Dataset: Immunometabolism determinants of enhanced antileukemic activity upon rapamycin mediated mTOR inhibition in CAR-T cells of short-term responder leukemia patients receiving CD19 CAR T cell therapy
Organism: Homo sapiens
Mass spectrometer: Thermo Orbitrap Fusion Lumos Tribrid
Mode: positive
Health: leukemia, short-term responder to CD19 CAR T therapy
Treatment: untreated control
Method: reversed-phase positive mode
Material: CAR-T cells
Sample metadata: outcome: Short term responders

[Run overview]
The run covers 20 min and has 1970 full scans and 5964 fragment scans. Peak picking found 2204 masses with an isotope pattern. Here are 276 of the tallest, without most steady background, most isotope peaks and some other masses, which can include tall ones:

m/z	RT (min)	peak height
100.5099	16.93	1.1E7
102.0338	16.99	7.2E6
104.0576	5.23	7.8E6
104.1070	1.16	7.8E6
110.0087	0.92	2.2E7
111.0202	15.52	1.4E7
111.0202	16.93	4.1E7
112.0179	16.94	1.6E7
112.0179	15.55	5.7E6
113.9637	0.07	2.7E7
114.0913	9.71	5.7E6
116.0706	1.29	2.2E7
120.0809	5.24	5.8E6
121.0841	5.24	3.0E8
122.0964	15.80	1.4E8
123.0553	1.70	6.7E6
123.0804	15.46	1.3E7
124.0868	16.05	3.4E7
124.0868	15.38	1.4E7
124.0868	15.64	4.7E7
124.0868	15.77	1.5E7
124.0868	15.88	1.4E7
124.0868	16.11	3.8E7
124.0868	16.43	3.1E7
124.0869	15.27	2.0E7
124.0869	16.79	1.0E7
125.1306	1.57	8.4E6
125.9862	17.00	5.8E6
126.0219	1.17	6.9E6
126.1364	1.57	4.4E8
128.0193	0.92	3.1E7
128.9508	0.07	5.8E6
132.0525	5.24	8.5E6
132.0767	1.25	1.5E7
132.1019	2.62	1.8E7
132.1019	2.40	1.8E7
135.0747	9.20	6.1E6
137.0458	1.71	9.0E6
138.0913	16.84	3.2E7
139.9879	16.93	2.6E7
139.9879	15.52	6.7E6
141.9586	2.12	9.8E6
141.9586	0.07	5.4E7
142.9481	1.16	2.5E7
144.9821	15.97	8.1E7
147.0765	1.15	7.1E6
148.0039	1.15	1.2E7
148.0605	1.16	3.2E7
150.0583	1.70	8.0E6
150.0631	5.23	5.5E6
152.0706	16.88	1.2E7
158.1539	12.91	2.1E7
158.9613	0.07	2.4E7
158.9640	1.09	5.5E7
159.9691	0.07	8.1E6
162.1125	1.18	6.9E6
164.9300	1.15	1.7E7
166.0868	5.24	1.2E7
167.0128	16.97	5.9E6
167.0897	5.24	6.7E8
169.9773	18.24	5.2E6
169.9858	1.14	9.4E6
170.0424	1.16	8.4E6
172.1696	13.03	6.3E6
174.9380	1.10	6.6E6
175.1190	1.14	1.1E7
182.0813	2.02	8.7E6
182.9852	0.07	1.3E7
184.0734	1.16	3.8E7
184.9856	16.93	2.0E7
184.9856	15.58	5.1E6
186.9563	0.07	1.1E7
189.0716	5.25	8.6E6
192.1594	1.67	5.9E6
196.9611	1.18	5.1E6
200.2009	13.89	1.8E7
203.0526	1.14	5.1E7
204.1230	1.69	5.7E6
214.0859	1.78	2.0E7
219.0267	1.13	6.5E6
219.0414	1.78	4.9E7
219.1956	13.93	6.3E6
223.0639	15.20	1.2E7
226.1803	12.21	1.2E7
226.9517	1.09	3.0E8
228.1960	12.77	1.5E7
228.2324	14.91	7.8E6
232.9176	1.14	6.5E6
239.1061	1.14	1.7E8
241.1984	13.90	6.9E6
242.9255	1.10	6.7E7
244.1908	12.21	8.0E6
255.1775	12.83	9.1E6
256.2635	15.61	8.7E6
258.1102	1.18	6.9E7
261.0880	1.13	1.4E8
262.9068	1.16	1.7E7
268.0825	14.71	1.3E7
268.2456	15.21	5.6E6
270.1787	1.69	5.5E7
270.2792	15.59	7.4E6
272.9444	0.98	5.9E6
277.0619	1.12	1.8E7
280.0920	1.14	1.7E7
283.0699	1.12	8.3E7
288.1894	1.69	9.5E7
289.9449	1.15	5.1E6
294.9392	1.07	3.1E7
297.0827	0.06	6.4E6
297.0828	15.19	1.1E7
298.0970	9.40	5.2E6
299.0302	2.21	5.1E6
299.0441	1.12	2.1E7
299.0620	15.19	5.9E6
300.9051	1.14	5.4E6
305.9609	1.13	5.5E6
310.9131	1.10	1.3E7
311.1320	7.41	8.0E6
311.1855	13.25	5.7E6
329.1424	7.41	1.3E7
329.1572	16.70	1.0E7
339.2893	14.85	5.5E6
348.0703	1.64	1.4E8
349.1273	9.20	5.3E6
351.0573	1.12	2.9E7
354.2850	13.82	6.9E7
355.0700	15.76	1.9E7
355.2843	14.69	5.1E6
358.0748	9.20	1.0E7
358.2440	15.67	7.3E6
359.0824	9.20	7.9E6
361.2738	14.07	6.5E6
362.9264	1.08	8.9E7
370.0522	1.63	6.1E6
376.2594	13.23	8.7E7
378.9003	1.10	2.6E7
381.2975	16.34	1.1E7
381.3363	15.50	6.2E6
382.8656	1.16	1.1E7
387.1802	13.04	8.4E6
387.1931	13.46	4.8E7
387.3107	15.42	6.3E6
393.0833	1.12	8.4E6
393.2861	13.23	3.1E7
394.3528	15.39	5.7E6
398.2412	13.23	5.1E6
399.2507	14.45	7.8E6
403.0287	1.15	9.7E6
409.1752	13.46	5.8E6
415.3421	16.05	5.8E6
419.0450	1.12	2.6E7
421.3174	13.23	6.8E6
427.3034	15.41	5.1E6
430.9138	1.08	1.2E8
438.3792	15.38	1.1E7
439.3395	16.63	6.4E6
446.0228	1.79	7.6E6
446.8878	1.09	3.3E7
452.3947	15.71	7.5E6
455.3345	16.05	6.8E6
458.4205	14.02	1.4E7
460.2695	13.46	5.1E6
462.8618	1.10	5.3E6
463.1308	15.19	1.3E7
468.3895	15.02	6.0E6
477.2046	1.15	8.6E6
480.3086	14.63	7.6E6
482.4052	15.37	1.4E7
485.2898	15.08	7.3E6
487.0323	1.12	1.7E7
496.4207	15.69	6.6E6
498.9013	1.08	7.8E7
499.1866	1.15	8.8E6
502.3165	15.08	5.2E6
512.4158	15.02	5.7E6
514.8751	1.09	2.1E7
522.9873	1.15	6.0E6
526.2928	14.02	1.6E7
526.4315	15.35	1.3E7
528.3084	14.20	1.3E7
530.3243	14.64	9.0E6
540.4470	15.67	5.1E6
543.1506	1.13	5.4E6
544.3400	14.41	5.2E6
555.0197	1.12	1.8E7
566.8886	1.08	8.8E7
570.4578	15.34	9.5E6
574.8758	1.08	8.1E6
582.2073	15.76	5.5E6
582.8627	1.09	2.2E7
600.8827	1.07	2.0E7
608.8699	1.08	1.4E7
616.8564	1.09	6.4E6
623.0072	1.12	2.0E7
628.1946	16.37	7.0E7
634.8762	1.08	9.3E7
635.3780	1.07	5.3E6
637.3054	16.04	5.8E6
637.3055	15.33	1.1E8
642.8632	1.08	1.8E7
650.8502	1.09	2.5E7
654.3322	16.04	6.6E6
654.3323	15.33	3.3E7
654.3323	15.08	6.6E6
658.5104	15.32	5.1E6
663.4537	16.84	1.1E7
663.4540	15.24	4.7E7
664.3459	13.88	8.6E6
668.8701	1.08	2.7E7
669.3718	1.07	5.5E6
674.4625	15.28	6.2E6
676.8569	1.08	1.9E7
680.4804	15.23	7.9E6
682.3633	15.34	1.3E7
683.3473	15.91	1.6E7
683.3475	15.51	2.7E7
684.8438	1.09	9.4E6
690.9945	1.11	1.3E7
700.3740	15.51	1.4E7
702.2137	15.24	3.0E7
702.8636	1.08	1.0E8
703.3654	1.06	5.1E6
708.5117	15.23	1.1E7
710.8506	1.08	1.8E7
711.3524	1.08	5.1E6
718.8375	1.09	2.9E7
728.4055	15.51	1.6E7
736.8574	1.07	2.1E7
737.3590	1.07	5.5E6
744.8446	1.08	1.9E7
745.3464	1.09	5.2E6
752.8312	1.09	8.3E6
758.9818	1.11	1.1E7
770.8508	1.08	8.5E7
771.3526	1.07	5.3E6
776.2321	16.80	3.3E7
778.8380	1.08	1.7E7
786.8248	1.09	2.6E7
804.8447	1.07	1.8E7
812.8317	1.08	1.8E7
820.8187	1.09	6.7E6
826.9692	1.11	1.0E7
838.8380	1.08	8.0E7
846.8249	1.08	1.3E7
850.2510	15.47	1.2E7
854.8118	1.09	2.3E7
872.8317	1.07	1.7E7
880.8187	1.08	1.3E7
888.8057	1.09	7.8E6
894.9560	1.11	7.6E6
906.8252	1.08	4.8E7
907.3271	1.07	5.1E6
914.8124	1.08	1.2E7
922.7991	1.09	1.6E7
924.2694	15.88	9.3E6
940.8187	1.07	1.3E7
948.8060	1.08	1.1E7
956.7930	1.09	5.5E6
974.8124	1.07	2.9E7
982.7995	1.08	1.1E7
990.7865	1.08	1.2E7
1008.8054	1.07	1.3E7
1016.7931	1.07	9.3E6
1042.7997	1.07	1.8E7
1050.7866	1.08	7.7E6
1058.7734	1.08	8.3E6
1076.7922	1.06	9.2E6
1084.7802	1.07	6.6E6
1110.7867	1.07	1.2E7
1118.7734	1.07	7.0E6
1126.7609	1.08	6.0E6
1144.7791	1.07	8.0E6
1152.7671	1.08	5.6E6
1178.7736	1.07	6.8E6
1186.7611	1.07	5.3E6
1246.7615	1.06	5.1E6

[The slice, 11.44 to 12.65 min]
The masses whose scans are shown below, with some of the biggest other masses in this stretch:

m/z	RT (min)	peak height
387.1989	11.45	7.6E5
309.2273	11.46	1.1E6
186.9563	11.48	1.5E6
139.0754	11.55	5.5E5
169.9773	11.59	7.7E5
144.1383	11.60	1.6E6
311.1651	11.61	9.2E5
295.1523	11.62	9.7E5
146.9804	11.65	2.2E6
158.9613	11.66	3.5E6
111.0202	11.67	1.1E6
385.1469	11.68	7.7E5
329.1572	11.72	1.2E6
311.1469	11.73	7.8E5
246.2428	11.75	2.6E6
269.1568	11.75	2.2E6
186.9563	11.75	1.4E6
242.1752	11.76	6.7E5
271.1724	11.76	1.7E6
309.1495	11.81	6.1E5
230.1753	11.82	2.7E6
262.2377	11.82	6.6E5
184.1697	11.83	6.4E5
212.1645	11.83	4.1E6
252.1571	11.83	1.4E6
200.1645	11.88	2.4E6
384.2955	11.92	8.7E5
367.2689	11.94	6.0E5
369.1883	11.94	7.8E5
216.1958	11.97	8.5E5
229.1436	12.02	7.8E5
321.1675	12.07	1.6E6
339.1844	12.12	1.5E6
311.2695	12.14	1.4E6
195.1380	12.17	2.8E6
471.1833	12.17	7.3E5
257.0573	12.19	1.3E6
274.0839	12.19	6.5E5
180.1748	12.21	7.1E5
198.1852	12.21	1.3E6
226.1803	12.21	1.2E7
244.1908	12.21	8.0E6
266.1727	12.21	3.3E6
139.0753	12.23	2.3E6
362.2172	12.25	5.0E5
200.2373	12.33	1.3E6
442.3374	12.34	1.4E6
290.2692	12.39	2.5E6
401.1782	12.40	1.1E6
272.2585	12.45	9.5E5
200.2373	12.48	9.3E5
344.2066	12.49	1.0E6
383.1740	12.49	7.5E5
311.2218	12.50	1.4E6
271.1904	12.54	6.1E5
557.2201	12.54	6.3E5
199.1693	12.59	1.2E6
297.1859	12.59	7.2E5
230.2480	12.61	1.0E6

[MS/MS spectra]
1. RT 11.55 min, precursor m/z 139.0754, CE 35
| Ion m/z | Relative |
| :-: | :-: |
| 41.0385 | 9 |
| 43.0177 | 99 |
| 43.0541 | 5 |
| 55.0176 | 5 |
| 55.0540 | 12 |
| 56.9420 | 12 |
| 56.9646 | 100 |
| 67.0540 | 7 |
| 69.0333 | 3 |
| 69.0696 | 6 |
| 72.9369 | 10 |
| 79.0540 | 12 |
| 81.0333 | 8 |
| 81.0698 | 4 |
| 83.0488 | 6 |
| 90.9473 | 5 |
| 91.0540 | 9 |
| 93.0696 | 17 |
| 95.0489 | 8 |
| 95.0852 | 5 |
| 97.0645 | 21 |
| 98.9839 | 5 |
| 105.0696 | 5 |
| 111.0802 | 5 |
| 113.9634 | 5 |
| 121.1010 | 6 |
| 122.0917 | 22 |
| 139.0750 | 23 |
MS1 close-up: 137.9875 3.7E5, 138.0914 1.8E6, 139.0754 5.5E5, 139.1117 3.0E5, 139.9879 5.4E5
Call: Likely formula C8H10O2 ([M+H]+, ion C8H11O2+). The spectrum may be mixed.
Candidates for C8H10O2 [M+H]+, with the chance of each: 3-Acetyl-2,5-dimethylfuran, CC(=O)c1cc(C)oc1C (0.36) | 2-Acetyl-3,5-dimethylfuran, CC(=O)c1oc(C)cc1C (0.04) | 1-(4-methylfuran-2-yl)propan-2-one, CC(=O)Cc1cc(C)co1 (0.03) | none of these (0.57)
Peak formulas, by exact mass: 139.0750 C8H11O2+ (precursor) | 111.0802 C7H11O+ (loss of CO) | 97.0645 C6H9O+ (loss of C2H2O) | 95.0852 C7H11+ (loss of CO2) | 95.0489 C6H7O+ (loss of C2H4O) | 93.0696 C7H9+ (loss of CH2O2) | 91.0540 C7H7+ (loss of CH4O2) | 83.0488 C5H7O+ (loss of C3H4O) | 81.0333 C5H5O+ (loss of C3H6O) | 79.0540 C6H7+ (loss of C2H4O2) | 69.0696 C5H9+ (loss of C3H2O2) | 67.0540 C5H7+ (loss of C3H4O2) | 55.0540 C4H7+ (loss of C4H4O2) | 55.0176 C3H3O+ (loss of C5H8O) | 43.0541 C3H7+ (loss of C5H4O2) | 43.0177 C2H3O+ (loss of C6H8O) | 41.0385 C3H5+ (loss of C5H6O2)

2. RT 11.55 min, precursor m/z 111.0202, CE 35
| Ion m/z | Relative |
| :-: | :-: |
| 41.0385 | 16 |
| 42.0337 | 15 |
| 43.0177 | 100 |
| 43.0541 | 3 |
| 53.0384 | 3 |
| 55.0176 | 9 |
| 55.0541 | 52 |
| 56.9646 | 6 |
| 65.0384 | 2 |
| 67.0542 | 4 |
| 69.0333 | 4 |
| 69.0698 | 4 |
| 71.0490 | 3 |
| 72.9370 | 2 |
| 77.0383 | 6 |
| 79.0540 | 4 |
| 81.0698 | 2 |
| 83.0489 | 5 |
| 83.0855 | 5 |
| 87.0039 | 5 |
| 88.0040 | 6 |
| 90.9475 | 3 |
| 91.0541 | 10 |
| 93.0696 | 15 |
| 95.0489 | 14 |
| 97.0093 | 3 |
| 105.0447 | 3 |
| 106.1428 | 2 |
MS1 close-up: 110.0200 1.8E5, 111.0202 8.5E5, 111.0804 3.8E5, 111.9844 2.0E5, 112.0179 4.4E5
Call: By mass alone: 55.0176 C3H3O+, 43.0177 C2H3O+. No confident formula. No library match.

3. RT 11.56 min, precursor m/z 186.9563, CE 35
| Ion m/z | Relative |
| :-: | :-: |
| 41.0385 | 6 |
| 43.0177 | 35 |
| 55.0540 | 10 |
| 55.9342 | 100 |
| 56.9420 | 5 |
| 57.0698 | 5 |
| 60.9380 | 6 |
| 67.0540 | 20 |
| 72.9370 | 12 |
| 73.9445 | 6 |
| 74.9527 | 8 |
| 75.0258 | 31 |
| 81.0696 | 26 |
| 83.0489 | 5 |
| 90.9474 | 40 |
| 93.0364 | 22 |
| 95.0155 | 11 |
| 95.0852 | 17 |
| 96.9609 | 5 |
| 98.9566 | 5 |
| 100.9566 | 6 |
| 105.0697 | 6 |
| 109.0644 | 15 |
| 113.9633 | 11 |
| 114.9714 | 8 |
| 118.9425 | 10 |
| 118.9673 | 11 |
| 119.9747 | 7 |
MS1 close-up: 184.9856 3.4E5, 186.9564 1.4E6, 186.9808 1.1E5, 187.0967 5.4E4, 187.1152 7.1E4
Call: Reads as iron adduct ion (FeC4H5NO4+).

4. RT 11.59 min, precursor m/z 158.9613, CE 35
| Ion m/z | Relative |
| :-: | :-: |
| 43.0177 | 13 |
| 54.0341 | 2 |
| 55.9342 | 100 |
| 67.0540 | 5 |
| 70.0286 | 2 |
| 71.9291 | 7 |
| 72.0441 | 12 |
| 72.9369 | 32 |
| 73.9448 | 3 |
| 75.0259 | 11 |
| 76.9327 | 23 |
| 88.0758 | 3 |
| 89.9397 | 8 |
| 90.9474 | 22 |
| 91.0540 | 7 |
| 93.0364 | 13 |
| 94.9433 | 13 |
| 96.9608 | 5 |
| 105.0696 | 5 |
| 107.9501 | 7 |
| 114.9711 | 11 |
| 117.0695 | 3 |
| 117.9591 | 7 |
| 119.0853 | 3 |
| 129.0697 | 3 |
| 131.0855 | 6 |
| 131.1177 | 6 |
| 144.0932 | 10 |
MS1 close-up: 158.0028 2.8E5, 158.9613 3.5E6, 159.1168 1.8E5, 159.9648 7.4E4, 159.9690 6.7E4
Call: Reads as salt cluster ion.

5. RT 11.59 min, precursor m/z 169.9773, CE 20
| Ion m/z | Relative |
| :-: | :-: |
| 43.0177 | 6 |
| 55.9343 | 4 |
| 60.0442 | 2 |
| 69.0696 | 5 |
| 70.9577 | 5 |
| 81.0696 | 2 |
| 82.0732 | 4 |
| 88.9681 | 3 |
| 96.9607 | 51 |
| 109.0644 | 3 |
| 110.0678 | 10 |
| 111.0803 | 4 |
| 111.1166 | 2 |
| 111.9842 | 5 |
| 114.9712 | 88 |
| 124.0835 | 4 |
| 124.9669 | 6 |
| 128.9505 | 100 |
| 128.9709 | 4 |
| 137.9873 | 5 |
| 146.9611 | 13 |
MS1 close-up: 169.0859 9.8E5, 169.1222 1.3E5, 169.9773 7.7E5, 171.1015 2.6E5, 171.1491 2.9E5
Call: Reads as inorganic or metal-containing ion.

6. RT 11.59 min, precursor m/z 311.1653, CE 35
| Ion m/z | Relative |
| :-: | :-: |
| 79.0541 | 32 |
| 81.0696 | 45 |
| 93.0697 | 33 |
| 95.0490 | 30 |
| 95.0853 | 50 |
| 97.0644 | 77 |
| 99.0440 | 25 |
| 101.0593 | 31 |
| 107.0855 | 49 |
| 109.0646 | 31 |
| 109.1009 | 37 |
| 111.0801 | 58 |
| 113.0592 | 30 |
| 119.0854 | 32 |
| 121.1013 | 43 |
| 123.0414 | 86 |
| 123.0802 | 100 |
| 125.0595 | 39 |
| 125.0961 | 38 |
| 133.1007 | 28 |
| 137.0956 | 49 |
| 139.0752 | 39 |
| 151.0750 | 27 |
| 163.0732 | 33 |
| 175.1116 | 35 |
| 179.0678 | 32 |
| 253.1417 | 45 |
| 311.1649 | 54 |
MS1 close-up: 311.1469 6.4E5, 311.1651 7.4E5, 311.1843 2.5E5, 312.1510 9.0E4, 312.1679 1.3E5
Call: By mass alone: 151.0750 C9H11O2+, 139.0752 C8H11O2+, 137.0956 C9H13O+, 133.1007 C10H13+, 125.0961 C8H13O+, 125.0595 C7H9O2+, 123.0802 C8H11O+, 121.1013 C9H13+, 119.0854 C9H11+, 113.0592 C6H9O2+, 111.0801 C7H11O+, 109.1009 C8H13+, 109.0646 C7H9O+, 107.0855 C8H11+, 101.0593 C5H9O2+, 99.0440 C5H7O2+, 97.0644 C6H9O+, 95.0853 C7H11+, 95.0490 C6H7O+, 93.0697 C7H9+, 81.0696 C6H9+, 79.0541 C6H7+. No confident formula. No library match. The spectrum may be mixed.

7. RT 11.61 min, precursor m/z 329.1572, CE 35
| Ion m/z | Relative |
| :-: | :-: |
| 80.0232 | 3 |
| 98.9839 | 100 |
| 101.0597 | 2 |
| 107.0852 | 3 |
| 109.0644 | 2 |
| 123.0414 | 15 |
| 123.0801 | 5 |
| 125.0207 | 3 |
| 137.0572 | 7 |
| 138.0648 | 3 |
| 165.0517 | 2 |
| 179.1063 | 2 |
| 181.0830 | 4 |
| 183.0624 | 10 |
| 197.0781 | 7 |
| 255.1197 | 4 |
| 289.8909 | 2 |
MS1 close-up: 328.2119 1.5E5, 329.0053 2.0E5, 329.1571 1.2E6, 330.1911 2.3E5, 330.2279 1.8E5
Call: By mass alone: 123.0801 C8H11O+. Candidate ion formulas, none certain: C14H26NaO7+ 0.28. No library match.

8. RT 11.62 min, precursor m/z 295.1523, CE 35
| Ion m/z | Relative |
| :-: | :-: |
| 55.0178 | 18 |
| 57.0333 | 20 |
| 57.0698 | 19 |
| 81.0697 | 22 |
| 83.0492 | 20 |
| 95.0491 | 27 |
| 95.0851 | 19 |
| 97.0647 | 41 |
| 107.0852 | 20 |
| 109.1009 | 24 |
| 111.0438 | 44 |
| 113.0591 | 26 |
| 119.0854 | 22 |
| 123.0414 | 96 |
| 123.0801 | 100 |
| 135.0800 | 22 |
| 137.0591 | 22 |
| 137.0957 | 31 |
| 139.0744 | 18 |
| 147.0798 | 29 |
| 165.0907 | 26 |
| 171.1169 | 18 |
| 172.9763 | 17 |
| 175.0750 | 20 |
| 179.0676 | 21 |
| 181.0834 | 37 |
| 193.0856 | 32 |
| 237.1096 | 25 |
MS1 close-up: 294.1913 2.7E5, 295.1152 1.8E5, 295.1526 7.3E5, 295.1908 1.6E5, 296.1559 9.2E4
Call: Best ion formula, uncertain: C14H24NaO5+. This scan alone may not settle the call.
Peak formulas, by exact mass: 237.1096 C11H18NaO4+ (loss of C3H6O) | 193.0856 C11H13O3+ | 181.0834 C8H14NaO3+ | 179.0676 C8H12NaO3+ | 175.0750 C11H11O2+ | 171.1169 C13H15+ | 165.0907 C10H13O2+ | 147.0798 C10H11O+ | 139.0744 C8H11O2+ | 137.0957 C9H13O+ | 137.0591 C8H9O2+ | 135.0800 C9H11O+ | 123.0801 C8H11O+ | 123.0414 C5H8NaO2+ | 119.0854 C9H11+ | 113.0591 C6H9O2+ | 111.0438 C6H7O2+ | 109.1009 C8H13+ | 107.0852 C8H11+ | 97.0647 C6H9O+ | 95.0851 C7H11+ | 95.0491 C6H7O+ | 83.0492 C5H7O+ | 81.0697 C6H9+ | 57.0698 C4H9+ | 57.0333 C3H5O+ | 55.0178 C3H3O+

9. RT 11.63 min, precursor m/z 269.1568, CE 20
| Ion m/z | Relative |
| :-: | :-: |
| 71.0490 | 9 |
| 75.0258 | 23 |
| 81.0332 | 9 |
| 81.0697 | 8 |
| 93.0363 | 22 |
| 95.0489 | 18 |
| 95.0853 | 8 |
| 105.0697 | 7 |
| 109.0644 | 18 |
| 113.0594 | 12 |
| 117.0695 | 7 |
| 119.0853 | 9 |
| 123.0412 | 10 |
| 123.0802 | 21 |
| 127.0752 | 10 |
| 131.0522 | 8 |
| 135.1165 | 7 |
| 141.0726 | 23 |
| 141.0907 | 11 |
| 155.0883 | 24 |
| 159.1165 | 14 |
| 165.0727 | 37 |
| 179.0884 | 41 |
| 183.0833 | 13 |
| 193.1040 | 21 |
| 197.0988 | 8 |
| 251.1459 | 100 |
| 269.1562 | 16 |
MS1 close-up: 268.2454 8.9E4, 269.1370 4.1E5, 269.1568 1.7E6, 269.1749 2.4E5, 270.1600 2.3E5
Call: Precursor loses H2O to 251.1459. Candidate ion formulas, none certain: C15H25O2S+ 0.87. If C15H25O2S+: assigned product ions: 251.1459 C15H23OS+, 197.0988 C11H17OS+, 193.1040 C12H17S+, 183.0833 C10H15OS+, 179.0884 C11H15S+, 165.0727 C10H13S+, 159.1165 C12H15+, 155.0883 C9H15S+, 141.0907 C8H13O2+, 141.0726 C8H13S+, 135.1165 C10H15+, 131.0522 C6H11OS+, 127.0752 C7H11O2+, 123.0802 C8H11O+, 119.0853 C9H11+, 117.0695 C9H9+, 113.0594 C6H9O2+, 109.0644 C7H9O+, 105.0697 C8H9+, 95.0853 C7H11+, 95.0489 C6H7O+, 93.0363 C3H9OS+, 81.0697 C6H9+, 81.0332 C5H5O+, 75.0258 C3H7S+, 71.0490 C4H7O+. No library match.

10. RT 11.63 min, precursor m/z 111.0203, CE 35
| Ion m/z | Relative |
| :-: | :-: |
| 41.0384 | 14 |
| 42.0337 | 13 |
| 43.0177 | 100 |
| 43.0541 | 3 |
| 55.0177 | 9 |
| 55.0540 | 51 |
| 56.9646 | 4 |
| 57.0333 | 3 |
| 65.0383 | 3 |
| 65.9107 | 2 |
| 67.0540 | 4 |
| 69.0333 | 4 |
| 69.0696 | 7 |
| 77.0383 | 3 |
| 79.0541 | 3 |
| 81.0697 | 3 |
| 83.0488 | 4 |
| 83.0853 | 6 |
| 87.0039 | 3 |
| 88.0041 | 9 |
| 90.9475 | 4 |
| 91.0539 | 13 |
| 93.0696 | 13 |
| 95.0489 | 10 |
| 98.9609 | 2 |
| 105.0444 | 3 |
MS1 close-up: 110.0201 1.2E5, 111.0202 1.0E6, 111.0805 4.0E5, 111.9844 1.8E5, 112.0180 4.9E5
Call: By mass alone: 55.0177 C3H3O+, 43.0177 C2H3O+. No confident formula. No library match.

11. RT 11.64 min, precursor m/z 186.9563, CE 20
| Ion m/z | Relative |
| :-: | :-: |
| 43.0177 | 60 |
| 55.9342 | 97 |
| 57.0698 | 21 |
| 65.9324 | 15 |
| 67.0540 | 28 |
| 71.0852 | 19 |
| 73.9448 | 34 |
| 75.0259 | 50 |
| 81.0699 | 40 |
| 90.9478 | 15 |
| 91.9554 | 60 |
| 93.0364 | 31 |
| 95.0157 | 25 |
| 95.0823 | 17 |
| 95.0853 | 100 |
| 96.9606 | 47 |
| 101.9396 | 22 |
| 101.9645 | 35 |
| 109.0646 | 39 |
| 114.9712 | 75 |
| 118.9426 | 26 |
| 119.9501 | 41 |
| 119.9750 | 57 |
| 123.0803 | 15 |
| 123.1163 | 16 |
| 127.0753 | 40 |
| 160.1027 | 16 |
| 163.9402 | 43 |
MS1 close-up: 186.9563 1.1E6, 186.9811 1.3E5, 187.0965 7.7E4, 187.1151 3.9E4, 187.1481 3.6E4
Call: Reads as iron adduct ion (FeC4H5NO4+).

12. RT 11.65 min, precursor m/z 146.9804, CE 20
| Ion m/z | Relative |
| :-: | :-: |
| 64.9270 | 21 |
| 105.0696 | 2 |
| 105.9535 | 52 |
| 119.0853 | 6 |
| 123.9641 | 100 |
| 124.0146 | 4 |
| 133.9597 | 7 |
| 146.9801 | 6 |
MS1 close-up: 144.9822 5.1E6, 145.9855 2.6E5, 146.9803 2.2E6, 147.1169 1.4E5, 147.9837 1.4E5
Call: Reads as inorganic or metal-containing ion.

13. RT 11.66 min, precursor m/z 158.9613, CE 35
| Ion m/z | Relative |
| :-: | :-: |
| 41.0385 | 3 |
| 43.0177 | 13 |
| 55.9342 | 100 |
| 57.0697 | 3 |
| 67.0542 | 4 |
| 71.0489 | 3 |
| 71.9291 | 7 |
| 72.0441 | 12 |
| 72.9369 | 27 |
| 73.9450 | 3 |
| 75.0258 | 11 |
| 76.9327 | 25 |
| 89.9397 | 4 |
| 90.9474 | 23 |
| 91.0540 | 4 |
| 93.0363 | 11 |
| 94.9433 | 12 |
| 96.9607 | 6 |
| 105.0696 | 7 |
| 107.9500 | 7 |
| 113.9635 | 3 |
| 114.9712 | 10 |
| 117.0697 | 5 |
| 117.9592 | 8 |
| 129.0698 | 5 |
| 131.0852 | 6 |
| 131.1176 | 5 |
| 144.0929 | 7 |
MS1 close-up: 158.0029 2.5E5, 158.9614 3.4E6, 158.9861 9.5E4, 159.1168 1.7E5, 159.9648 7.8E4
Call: Reads as salt cluster ion.

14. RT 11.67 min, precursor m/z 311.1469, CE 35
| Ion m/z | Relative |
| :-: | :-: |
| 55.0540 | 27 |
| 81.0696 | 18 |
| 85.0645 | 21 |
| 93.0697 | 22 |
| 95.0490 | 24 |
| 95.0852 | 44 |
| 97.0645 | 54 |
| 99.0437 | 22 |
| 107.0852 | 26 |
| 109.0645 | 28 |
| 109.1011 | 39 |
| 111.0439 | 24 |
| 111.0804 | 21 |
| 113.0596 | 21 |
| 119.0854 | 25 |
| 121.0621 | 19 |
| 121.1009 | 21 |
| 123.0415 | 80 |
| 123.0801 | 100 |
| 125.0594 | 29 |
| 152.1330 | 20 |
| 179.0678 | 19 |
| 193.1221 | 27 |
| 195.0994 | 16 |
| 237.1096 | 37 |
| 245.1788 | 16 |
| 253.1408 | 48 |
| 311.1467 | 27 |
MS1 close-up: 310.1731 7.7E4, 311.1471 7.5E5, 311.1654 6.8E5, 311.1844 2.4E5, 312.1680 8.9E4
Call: Best ion formula, uncertain: C14H24NaO6+. This spectrum alone may not be enough to confirm it. The spectrum may be mixed.
Peak formulas, by exact mass: 311.1467 C14H24NaO6+ (precursor) | 253.1408 C12H22NaO4+ (loss of C2H2O2) | 237.1096 C11H18NaO4+ (loss of C3H6O2) | 195.0994 C9H16NaO3+ | 193.1221 C12H17O2+ | 179.0678 C8H12NaO3+ | 125.0594 C7H9O2+ | 123.0801 C8H11O+ | 123.0415 C5H8NaO2+ | 121.1009 C9H13+ | 121.0621 C6H10NaO+ | 119.0854 C9H11+ | 113.0596 C6H9O2+ | 111.0804 C7H11O+ | 111.0439 C6H7O2+ | 109.1011 C8H13+ | 109.0645 C7H9O+ | 107.0852 C8H11+ | 99.0437 C5H7O2+ | 97.0645 C6H9O+ | 95.0852 C7H11+ | 95.0490 C6H7O+ | 93.0697 C7H9+ | 85.0645 C5H9O+ | 81.0696 C6H9+ | 55.0540 C4H7+

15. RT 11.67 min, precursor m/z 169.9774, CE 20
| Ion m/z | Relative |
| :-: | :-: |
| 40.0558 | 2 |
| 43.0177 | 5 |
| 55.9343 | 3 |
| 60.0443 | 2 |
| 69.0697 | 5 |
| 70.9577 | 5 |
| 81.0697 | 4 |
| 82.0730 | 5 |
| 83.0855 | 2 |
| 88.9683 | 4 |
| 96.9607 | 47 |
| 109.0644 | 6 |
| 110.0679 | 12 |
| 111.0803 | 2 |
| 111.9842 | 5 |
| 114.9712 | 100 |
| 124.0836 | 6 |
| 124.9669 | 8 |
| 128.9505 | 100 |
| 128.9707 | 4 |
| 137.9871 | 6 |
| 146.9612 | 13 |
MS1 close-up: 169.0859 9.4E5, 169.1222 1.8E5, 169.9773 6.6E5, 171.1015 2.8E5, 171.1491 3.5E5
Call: Reads as inorganic or metal-containing ion.

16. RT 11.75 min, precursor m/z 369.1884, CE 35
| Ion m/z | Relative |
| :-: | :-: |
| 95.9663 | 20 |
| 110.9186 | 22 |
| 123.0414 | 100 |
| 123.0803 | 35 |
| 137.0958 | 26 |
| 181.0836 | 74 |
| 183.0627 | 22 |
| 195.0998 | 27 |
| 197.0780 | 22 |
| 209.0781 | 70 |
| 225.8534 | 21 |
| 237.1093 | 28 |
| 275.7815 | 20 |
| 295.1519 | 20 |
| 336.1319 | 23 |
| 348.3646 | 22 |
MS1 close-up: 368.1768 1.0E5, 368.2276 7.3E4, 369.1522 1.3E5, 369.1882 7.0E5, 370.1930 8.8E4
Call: Likely formula C17H30O7 ([M+Na]+, ion C17H30NaO7+). This scan alone may not settle the call.
Peak formulas, by exact mass: 295.1519 C14H24NaO5+ (loss of C3H6O2) | 237.1093 C11H18NaO4+ | 209.0781 C9H14NaO4+ | 197.0780 C8H14NaO4+ | 183.0627 C7H12NaO4+ | 181.0836 C8H14NaO3+ | 137.0958 C9H13O+ | 123.0803 C8H11O+ | 123.0414 C5H8NaO2+

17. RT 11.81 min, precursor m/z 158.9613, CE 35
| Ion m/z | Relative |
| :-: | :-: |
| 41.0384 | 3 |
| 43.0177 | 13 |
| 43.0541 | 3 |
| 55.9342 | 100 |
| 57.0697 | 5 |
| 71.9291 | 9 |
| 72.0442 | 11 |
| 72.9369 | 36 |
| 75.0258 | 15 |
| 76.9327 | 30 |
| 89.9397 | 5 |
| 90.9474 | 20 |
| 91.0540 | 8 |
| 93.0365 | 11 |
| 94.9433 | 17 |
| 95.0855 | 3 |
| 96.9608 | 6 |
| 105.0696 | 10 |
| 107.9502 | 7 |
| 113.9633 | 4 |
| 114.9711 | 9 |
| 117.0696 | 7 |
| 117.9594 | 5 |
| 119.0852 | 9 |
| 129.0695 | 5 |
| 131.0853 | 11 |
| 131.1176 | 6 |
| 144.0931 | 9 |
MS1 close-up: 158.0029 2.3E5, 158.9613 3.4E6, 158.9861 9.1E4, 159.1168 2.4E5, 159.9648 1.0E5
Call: Reads as salt cluster ion.

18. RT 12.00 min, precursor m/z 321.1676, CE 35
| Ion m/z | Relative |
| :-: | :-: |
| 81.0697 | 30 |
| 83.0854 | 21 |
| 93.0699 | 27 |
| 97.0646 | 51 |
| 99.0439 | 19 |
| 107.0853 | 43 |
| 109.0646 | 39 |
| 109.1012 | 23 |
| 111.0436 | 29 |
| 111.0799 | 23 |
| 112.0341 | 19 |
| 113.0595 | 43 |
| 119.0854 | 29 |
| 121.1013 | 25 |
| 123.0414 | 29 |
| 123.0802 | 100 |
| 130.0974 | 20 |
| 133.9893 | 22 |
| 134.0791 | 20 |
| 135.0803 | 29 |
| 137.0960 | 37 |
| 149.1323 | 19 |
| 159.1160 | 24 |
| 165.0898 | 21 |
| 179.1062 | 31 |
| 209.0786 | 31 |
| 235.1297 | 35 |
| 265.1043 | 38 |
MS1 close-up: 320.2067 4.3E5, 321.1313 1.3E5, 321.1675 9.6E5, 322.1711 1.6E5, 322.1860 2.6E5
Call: Best ion formula, uncertain: C16H26NaO5+. This spectrum alone may not be enough to confirm it.
Peak formulas, by exact mass: 265.1043 C12H18NaO5+ (loss of C4H8) | 235.1297 C12H20NaO3+ (loss of C4H6O2) | 209.0786 C9H14NaO4+ | 179.1062 C11H15O2+ | 165.0898 C10H13O2+ | 159.1160 C12H15+ | 149.1323 C11H17+ | 137.0960 C9H13O+ | 135.0803 C9H11O+ | 123.0802 C8H11O+ | 123.0414 C5H8NaO2+ | 121.1013 C9H13+ | 119.0854 C9H11+ | 113.0595 C6H9O2+ | 111.0799 C7H11O+ | 111.0436 C6H7O2+ | 109.1012 C8H13+ | 109.0646 C7H9O+ | 107.0853 C8H11+ | 99.0439 C5H7O2+ | 97.0646 C6H9O+ | 93.0699 C7H9+ | 83.0854 C6H11+ | 81.0697 C6H9+

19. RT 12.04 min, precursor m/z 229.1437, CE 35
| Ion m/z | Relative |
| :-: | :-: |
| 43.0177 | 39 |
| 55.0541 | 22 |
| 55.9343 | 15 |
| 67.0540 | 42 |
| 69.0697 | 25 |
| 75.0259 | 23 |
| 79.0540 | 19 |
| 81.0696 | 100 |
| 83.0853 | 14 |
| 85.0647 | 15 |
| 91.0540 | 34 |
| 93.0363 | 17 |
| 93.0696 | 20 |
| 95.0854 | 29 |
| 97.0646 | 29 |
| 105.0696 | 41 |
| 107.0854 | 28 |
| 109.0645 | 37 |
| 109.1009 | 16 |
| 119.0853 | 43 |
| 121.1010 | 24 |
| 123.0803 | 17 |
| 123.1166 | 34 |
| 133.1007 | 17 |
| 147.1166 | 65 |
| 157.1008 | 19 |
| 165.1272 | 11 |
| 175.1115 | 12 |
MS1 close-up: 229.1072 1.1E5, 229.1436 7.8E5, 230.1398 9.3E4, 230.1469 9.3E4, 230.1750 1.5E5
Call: Likely the lipid FA 12:2;O2 (C12H20O4, [M+H]+).
Peak formulas, by exact mass: 175.1115 C12H15O+ (loss of 3 H2O) | 165.1272 C11H17O+ (loss of CH2O2 + H2O) | 157.1008 C12H13+ | 147.1166 C11H15+ | 133.1007 C10H13+ | 123.1166 C9H15+ | 123.0803 C8H11O+ | 121.1010 C9H13+ | 119.0853 C9H11+ | 109.1009 C8H13+ | 109.0645 C7H9O+ | 107.0854 C8H11+ | 105.0696 C8H9+ | 97.0646 C6H9O+ | 95.0854 C7H11+ | 93.0696 C7H9+ | 91.0540 C7H7+ | 85.0647 C5H9O+ | 83.0853 C6H11+ | 81.0696 C6H9+ | 79.0540 C6H7+ | 69.0697 C5H9+ | 67.0540 C5H7+ | 55.0541 C4H7+ | 43.0177 C2H3O+

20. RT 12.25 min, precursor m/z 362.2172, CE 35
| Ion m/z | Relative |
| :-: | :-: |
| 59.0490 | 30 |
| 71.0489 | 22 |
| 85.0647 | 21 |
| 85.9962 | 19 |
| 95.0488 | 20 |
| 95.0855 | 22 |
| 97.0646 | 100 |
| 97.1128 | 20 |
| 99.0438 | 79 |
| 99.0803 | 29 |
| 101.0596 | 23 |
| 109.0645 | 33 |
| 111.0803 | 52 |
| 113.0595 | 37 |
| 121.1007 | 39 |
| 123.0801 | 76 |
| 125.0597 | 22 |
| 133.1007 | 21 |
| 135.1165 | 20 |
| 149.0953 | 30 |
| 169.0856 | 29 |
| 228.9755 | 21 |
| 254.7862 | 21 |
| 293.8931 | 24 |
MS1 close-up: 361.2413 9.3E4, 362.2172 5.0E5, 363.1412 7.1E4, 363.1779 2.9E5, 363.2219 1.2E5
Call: Best ion formula, uncertain: C17H32NO7+. This spectrum alone may not be enough to confirm it.
Peak formulas, by exact mass: 169.0856 C9H13O3+ | 149.0953 C10H13O+ | 135.1165 C10H15+ | 133.1007 C10H13+ | 125.0597 C7H9O2+ | 123.0801 C8H11O+ | 121.1007 C9H13+ | 113.0595 C6H9O2+ | 111.0803 C7H11O+ | 109.0645 C7H9O+ | 101.0596 C5H9O2+ | 99.0803 C6H11O+ | 99.0438 C5H7O2+ | 97.0646 C6H9O+ | 95.0855 C7H11+ | 95.0488 C6H7O+ | 85.0647 C5H9O+ | 71.0489 C4H7O+ | 59.0490 C3H7O+

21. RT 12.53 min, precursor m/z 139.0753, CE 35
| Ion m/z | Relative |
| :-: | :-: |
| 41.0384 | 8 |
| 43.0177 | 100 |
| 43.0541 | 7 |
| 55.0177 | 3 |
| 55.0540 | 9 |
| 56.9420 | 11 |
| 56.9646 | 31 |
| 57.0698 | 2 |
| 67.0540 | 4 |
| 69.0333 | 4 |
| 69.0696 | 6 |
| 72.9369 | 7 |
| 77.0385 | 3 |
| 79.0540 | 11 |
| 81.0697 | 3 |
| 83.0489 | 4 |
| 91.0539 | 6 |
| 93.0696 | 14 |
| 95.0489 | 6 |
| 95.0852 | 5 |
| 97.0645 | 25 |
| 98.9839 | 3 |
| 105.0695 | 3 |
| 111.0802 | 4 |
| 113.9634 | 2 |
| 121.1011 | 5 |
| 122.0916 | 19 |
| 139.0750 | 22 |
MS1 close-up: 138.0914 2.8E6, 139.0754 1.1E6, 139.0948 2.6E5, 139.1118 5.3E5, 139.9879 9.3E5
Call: Likely formula C8H10O2 ([M+H]+, ion C8H11O2+).
Candidates for C8H10O2 [M+H]+, with the chance of each: 3-Acetyl-2,5-dimethylfuran, CC(=O)c1cc(C)oc1C (0.36) | 2-Acetyl-3,5-dimethylfuran, CC(=O)c1oc(C)cc1C (0.04) | 1-(4-methylfuran-2-yl)propan-2-one, CC(=O)Cc1cc(C)co1 (0.03) | none of these (0.57)
Peak formulas, by exact mass: 139.0750 C8H11O2+ (precursor) | 111.0802 C7H11O+ (loss of CO) | 97.0645 C6H9O+ (loss of C2H2O) | 95.0852 C7H11+ (loss of CO2) | 95.0489 C6H7O+ (loss of C2H4O) | 93.0696 C7H9+ (loss of CH2O2) | 91.0539 C7H7+ (loss of CH4O2) | 83.0489 C5H7O+ (loss of C3H4O) | 79.0540 C6H7+ (loss of C2H4O2) | 69.0696 C5H9+ (loss of C3H2O2) | 55.0540 C4H7+ (loss of C4H4O2) | 43.0541 C3H7+ (loss of C5H4O2) | 43.0177 C2H3O+ (loss of C6H8O) | 41.0384 C3H5+ (loss of C5H6O2)

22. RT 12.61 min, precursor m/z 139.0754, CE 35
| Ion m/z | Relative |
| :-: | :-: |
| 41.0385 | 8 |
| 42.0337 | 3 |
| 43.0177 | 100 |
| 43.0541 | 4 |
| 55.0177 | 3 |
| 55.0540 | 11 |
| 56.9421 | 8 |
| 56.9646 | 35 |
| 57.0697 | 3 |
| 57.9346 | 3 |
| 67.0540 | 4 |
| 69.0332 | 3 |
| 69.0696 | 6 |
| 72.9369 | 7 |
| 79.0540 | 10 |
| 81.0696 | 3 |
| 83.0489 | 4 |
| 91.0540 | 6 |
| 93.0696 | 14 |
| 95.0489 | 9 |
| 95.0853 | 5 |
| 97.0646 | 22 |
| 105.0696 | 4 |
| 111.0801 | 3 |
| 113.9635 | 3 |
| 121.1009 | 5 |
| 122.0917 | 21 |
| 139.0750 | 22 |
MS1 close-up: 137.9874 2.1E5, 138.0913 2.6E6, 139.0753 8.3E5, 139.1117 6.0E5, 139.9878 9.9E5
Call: Likely formula C8H10O2 ([M+H]+, ion C8H11O2+).
Candidates for C8H10O2 [M+H]+, with the chance of each: 3-Acetyl-2,5-dimethylfuran, CC(=O)c1cc(C)oc1C (0.36) | 2-Acetyl-3,5-dimethylfuran, CC(=O)c1oc(C)cc1C (0.04) | 1-(4-methylfuran-2-yl)propan-2-one, CC(=O)Cc1cc(C)co1 (0.03) | none of these (0.57)
Peak formulas, by exact mass: 139.0750 C8H11O2+ (precursor) | 97.0646 C6H9O+ (loss of C2H2O) | 95.0853 C7H11+ (loss of CO2) | 95.0489 C6H7O+ (loss of C2H4O) | 93.0696 C7H9+ (loss of CH2O2) | 91.0540 C7H7+ (loss of CH4O2) | 83.0489 C5H7O+ (loss of C3H4O) | 79.0540 C6H7+ (loss of C2H4O2) | 69.0696 C5H9+ (loss of C3H2O2) | 67.0540 C5H7+ (loss of C3H4O2) | 55.0540 C4H7+ (loss of C4H4O2) | 43.0541 C3H7+ (loss of C5H4O2) | 43.0177 C2H3O+ (loss of C6H8O) | 41.0385 C3H5+ (loss of C5H6O2)

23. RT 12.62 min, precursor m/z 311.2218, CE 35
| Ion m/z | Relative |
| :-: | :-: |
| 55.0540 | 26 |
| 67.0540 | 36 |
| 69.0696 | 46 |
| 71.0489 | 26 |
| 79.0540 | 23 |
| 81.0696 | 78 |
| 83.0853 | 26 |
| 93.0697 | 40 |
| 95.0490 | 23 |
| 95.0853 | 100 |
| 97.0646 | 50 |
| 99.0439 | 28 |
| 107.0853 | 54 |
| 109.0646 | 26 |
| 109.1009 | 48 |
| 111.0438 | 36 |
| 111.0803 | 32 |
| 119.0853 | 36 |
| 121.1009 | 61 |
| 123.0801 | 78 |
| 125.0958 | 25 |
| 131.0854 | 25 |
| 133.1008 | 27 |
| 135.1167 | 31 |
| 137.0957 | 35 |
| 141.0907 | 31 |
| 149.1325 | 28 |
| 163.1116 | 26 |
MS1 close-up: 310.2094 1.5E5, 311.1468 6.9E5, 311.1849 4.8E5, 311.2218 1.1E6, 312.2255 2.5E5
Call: C18H30O4, [M+H]+: Sterebin A or an isomer (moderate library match). CC(=O)C=CC1C(C)(O)C(O)C(O)C2C(C)(C)CCCC21C.
Peak formulas, by exact mass: 135.1167 C10H15+ | 133.1008 C10H13+ | 131.0854 C10H11+ | 125.0958 C8H13O+ | 123.0801 C8H11O+ | 121.1009 C9H13+ | 119.0853 C9H11+ | 111.0803 C7H11O+ | 109.1009 C8H13+ | 109.0646 C7H9O+ | 107.0853 C8H11+ | 99.0439 C5H7O2+ | 97.0646 C6H9O+ | 95.0853 C7H11+ | 95.0490 C6H7O+ | 93.0697 C7H9+ | 83.0853 C6H11+ | 81.0696 C6H9+ | 79.0540 C6H7+ | 71.0489 C4H7O+ | 69.0696 C5H9+ | 67.0540 C5H7+ | 55.0540 C4H7+

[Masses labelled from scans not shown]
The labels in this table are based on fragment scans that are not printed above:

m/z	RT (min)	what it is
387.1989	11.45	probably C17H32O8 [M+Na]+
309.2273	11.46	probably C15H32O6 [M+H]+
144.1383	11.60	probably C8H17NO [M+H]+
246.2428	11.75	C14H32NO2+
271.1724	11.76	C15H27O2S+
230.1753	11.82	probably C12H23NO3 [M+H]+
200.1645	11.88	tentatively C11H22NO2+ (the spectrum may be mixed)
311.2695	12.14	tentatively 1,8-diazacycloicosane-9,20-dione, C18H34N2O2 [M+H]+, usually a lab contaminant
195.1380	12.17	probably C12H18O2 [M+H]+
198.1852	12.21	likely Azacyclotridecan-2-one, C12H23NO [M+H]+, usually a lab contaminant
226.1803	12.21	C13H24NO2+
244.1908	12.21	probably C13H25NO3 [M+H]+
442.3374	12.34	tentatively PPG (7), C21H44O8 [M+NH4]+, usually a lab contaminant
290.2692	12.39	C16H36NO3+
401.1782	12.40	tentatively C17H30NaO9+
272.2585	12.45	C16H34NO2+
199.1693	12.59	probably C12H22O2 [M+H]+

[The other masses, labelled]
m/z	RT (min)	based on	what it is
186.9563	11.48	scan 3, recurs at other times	probably an iron adduct ion (perhaps background, or a peak's tail)
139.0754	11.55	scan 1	probably C8H10O2 [M+H]+ (the spectrum may be mixed)
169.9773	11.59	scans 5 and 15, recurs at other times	probably an inorganic or metal-containing ion (perhaps background, or a peak's tail)
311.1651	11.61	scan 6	unknown
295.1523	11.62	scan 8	tentatively C14H24NaO5+
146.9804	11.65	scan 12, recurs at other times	probably an inorganic or metal-containing ion (perhaps background, or a peak's tail)
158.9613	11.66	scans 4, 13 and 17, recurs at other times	probably a salt cluster ion (perhaps background, or a peak's tail)
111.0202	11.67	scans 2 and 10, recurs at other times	unknown (perhaps background, or a peak's tail)
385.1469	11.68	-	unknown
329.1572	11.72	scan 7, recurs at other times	unknown (perhaps background, or a peak's tail)
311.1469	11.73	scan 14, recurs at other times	tentatively C14H24NaO6+ (the spectrum may be mixed) (perhaps background, or a peak's tail)
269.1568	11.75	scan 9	unknown
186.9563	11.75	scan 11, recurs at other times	probably an iron adduct ion (perhaps background, or a peak's tail)
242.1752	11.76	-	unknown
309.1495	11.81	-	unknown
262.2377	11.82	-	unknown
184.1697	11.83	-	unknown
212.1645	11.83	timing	probably [M+H-H2O]+ of the molecule that gives 230.1753 (C12H23NO3)
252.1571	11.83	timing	probably [M+Na]+ of the molecule that gives 230.1753 (C12H23NO3)
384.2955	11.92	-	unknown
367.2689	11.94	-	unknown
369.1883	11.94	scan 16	probably C17H30O7 [M+Na]+
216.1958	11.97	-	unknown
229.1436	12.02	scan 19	likely FA 12:2;O2, C12H20O4 [M+H]+
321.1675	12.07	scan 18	tentatively C16H26NaO5+
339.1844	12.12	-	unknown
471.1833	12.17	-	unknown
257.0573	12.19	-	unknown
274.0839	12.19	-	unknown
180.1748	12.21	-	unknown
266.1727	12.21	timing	probably [M+Na]+ of the molecule that gives 244.1908 (C13H25NO3)
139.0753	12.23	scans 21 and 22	probably C8H10O2 [M+H]+
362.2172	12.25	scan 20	tentatively C17H32NO7+
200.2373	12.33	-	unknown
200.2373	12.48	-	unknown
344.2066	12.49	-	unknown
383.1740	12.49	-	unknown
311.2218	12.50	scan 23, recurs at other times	tentatively Sterebin A or an isomer, C18H30O4 [M+H]+ (perhaps background, or a peak's tail)
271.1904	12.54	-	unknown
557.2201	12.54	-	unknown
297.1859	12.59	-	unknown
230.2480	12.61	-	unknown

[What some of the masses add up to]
- At 11.82 min, 3 masses probably come from one molecule, C12H23NO3: 230.1753 [M+H]+, 252.1571 [M+Na]+ and 212.1645 [M+H-H2O]+.
- At 12.21 min, 2 masses probably come from one molecule, C13H25NO3: 244.1908 [M+H]+ and 266.1727 [M+Na]+.